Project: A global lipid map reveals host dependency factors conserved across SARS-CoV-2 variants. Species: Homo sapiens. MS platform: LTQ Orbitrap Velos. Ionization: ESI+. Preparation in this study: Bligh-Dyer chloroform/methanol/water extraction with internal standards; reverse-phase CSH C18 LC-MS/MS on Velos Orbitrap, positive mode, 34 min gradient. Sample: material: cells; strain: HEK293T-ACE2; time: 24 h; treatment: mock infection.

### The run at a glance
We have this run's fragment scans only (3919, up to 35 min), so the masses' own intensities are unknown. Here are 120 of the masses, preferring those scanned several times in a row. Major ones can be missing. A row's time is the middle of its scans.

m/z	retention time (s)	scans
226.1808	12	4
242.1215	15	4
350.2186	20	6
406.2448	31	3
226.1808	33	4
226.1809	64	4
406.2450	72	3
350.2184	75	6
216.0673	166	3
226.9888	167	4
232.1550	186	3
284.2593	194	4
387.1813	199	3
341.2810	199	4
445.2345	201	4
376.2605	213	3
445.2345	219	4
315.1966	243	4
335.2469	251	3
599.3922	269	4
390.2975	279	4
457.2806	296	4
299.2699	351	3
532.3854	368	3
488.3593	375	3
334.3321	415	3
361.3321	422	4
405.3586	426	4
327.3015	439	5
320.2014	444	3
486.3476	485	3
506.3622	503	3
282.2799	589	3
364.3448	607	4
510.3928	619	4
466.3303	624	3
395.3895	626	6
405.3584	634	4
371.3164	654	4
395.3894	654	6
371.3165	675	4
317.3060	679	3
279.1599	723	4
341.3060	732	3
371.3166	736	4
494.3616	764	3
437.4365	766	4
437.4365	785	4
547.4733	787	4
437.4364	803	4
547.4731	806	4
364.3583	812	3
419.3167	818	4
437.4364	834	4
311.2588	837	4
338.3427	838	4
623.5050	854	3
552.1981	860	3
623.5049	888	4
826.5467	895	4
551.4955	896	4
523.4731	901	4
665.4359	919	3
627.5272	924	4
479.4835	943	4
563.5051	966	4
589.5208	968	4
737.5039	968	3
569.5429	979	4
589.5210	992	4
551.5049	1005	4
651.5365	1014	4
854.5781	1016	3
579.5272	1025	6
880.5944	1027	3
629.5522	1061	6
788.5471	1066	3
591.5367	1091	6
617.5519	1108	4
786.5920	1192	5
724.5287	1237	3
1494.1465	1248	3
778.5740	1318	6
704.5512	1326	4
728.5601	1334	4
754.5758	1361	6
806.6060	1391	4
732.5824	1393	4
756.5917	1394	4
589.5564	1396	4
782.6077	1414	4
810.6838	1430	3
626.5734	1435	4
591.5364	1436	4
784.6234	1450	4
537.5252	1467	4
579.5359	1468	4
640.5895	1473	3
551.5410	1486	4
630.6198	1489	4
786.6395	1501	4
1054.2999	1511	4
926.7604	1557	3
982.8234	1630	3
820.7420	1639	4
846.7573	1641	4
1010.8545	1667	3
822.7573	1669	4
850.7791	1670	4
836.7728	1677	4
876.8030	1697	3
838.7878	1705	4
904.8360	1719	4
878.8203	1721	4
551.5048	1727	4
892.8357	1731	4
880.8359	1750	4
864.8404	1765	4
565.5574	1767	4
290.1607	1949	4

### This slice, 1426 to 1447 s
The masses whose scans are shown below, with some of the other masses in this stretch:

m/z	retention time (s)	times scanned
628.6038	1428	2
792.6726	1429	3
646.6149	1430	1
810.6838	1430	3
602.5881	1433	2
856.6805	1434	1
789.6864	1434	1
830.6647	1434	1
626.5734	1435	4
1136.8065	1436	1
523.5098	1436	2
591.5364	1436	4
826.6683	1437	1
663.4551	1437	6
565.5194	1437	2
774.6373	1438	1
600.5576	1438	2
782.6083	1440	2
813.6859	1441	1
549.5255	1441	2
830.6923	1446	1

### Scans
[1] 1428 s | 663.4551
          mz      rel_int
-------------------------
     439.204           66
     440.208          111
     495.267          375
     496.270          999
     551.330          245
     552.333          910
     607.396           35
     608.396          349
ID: Likely Tris(2,4-di-tert-butylphenyl)phosphate, CC(C)(C)c1ccc(OP(=O)(Oc2ccc(C(C)(C)C)cc2C(C)(C)C)Oc2ccc(C(C)(C)C)cc2C(C)(C)C)c(C(C)(C)C)c1 (C42H63O4P, [M+H]+).

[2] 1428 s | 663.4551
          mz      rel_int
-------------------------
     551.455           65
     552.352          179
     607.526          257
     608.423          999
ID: Composition C42H64O4P+; not identified further. A better scan would help confirm this.

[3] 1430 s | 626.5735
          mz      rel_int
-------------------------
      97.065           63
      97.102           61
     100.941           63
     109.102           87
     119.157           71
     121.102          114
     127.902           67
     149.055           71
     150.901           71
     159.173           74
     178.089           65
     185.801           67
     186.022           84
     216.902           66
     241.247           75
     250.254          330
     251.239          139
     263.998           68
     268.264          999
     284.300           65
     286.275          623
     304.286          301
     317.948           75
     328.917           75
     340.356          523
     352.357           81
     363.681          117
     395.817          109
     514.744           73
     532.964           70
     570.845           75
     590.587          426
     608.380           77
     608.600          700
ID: Ion formula probably C38H76NO5+. A better scan would help confirm this.
Peaks: 97.065 C6H9O+; 97.102 C7H13+; 109.102 C8H13+; 121.102 C9H13+; 250.254 C17H32N+; 268.264 C17H34NO+; 286.275 C17H36NO2+; 304.286 C17H38NO3+; 352.357 C23H46NO+

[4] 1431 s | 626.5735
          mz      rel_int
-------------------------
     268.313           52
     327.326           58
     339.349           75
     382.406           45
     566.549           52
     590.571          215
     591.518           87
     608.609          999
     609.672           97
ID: Ion formula probably C38H76NO5+. Some main peaks are unassigned, so the spectrum may be mixed.

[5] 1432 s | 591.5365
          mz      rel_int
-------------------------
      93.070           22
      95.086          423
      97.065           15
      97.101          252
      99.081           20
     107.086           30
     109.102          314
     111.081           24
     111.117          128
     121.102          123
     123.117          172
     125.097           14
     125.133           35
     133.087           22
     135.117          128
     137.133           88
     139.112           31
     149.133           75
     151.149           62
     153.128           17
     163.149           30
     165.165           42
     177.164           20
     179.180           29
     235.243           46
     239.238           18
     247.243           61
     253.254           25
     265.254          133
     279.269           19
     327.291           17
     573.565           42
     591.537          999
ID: Likely formula C38H72O5 ([M+H-H2O]+, ion C38H71O4+). Class: Glycerolipids.
Peaks: 93.070 C7H9+; 95.086 C7H11+; 97.101 C7H13+; 99.081 C6H11O+; 107.086 C8H11+; 109.102 C8H13+; 111.081 C7H11O+; 111.117 C8H15+; 121.102 C9H13+; 123.117 C9H15+; 125.133 C9H17+; 135.117 C10H15+; 137.133 C10H17+; 139.112 C9H15O+; 149.133 C11H17+; 151.149 C11H19+; 153.128 C10H17O+; 163.149 C12H19+; 165.165 C12H21+; 177.164 C13H21+; 179.180 C13H23+; 235.243 C17H31+; 239.238 C16H31O+; 247.243 C18H31+; 253.254 C17H33O+; 265.254 C18H33O+; 279.269 C19H35O+; 591.537 C38H71O4+ (precursor)

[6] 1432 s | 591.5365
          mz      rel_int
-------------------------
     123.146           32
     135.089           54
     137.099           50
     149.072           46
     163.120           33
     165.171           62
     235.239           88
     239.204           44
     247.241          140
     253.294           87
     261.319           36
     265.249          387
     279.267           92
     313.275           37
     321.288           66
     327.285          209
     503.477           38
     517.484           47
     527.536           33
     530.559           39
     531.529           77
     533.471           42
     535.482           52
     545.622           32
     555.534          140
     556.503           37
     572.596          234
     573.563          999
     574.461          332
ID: Ion formula probably C38H71O4+. Some main peaks are unassigned, so the spectrum may be mixed.

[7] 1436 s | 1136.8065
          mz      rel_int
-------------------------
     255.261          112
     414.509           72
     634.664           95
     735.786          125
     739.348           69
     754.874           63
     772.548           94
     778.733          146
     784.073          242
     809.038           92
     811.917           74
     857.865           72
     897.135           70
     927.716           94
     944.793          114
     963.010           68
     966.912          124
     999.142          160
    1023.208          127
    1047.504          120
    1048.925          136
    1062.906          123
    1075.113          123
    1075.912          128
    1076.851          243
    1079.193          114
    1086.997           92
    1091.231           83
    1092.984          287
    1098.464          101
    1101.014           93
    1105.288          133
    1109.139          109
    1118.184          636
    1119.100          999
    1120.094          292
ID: Ion formula probably C60H114NO18+. A better scan would help confirm this.

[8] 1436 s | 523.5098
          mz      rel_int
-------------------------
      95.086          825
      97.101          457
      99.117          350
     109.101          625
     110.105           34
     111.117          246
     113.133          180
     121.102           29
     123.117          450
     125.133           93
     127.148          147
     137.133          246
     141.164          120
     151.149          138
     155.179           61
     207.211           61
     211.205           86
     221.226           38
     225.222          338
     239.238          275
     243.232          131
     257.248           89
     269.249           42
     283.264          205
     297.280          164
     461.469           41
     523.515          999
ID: Ion formula probably C34H67O3+. Another ion of the same compound would help confirm this.
Peaks: 95.086 C7H11+; 97.101 C7H13+; 99.117 C7H15+; 109.101 C8H13+; 111.117 C8H15+; 113.133 C8H17+; 123.117 C9H15+; 125.133 C9H17+; 127.148 C9H19+; 137.133 C10H17+; 141.164 C10H21+; 151.149 C11H19+; 155.179 C11H23+; 207.211 C15H27+; 211.205 C14H27O+; 221.226 C16H29+; 225.222 C15H29O+; 239.238 C16H31O+; 243.232 C15H31O2+; 257.248 C16H33O2+; 269.249 C17H33O2+; 283.264 C18H35O2+; 297.280 C19H37O2+; 523.515 C34H67O3+ (precursor)

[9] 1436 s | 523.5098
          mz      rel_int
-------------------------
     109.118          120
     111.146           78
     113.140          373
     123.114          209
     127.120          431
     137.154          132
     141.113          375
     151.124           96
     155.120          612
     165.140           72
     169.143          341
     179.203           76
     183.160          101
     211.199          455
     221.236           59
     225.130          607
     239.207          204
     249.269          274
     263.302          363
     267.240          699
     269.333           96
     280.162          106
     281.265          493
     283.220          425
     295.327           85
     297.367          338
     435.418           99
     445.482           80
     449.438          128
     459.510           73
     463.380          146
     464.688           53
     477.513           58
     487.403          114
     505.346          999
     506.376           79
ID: Ion formula probably C34H67O3+. Another ion of the same compound would help confirm this.

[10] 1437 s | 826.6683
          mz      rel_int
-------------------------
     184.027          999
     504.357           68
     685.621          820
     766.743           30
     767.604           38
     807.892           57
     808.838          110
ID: Ion formula probably C48H93NO7P+. A better scan would help confirm this.

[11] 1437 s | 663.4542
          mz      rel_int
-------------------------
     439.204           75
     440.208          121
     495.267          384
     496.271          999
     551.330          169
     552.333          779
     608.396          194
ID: Likely Tris(2,4-di-tert-butylphenyl)phosphate, CC(C)(C)c1ccc(OP(=O)(Oc2ccc(C(C)(C)C)cc2C(C)(C)C)Oc2ccc(C(C)(C)C)cc2C(C)(C)C)c(C(C)(C)C)c1 (C42H63O4P, [M+H]+).

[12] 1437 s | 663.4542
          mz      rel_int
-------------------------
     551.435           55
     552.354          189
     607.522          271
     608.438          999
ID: Likely Tris(2,4-di-tert-butylphenyl)phosphate, CC(C)(C)c1ccc(OP(=O)(Oc2ccc(C(C)(C)C)cc2C(C)(C)C)Oc2ccc(C(C)(C)C)cc2C(C)(C)C)c(C(C)(C)C)c1 (C42H63O4P, [M+H]+). Class: Organic phosphoric acids and derivatives. A better scan would help confirm this.
Candidates for C42H63O4P [M+H]+, with the chance of each: 77% Tris(2,4-di-tert-butylphenyl)phosphate, CC(C)(C)c1ccc(OP(=O)(Oc2ccc(C(C)(C)C)cc2C(C)(C)C)Oc2ccc(C(C)(C)C)cc2C(C)(C)C)c(C(C)(C)C)c1; 23% not listed
Peaks: 608.438 C39H61O3P+•

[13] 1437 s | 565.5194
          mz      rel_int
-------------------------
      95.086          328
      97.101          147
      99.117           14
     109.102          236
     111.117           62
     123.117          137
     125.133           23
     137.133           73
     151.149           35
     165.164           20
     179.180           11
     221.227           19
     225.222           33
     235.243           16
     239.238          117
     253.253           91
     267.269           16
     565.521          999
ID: Ion formula probably C36H69O4+.
Peaks: 95.086 C7H11+; 97.101 C7H13+; 99.117 C7H15+; 109.102 C8H13+; 111.117 C8H15+; 123.117 C9H15+; 125.133 C9H17+; 137.133 C10H17+; 151.149 C11H19+; 165.164 C12H21+; 221.227 C16H29+; 225.222 C15H29O+; 235.243 C17H31+; 239.238 C16H31O+; 253.253 C17H33O+; 267.269 C18H35O+; 565.521 C36H69O4+ (precursor)

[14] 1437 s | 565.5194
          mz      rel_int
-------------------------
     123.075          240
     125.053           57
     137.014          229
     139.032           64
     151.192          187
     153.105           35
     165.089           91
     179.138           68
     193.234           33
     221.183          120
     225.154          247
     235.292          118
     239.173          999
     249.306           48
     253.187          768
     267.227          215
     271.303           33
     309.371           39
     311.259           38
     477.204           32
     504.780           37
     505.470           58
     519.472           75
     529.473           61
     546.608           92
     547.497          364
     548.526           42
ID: Composition C36H69O4+; not identified further. A better scan would help confirm this. Some main peaks are unassigned, so the spectrum may be mixed.

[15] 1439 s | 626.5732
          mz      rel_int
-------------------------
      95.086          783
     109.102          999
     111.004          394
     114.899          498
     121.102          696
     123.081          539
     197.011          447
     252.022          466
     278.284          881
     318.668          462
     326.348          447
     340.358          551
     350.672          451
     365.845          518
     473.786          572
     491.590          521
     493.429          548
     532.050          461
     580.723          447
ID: Ion formula probably C38H76NO5+.

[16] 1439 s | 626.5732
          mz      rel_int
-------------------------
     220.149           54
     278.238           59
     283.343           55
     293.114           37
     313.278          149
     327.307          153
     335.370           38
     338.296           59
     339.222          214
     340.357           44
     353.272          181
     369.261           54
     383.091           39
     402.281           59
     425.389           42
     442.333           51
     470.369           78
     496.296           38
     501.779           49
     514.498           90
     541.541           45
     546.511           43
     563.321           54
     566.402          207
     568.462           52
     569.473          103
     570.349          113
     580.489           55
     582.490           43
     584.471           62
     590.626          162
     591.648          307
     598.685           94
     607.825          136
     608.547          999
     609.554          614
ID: Ion formula probably C38H76NO5+. A better scan would help confirm this.

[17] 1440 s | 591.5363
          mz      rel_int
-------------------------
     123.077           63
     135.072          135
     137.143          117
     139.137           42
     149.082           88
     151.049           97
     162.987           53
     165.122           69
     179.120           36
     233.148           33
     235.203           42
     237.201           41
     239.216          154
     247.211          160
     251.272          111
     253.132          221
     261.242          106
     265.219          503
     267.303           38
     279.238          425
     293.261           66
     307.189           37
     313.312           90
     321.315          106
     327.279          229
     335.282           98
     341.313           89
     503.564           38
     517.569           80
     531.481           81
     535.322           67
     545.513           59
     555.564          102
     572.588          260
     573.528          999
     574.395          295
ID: Composition C38H71O4+; not identified further.

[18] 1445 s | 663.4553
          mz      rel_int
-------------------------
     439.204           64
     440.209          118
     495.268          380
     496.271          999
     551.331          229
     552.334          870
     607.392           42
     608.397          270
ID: Likely Tris(2,4-di-tert-butylphenyl)phosphate, CC(C)(C)c1ccc(OP(=O)(Oc2ccc(C(C)(C)C)cc2C(C)(C)C)Oc2ccc(C(C)(C)C)cc2C(C)(C)C)c(C(C)(C)C)c1 (C42H63O4P, [M+H]+).

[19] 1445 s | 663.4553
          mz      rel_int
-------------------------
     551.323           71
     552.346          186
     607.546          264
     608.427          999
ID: Composition C42H64O4P+; not identified further. A better scan would help confirm this.

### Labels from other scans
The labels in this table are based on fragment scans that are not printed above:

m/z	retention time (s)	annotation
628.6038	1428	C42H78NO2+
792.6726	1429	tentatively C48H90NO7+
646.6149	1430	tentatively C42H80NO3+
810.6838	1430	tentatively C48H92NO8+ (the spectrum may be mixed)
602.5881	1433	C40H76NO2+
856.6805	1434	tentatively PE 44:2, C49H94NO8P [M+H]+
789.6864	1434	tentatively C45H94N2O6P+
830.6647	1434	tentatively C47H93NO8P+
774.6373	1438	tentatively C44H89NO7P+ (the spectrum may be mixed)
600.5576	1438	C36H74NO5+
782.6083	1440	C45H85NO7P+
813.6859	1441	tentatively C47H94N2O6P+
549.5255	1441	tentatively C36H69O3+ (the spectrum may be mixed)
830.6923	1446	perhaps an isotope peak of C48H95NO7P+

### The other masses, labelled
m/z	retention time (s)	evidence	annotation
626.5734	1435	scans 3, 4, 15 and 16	tentatively C38H76NO5+
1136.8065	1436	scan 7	tentatively C60H114NO18+
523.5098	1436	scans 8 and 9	tentatively C34H67O3+
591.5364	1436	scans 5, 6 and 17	probably C38H72O5 [M+H-H2O]+
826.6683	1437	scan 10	tentatively C48H93NO7P+
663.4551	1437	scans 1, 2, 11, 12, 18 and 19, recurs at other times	likely Tris(2,4-di-tert-butylphenyl)phosphate, C42H63O4P [M+H]+, usually a lab contaminant (perhaps background, or a peak's tail)
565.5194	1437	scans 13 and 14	tentatively C36H69O4+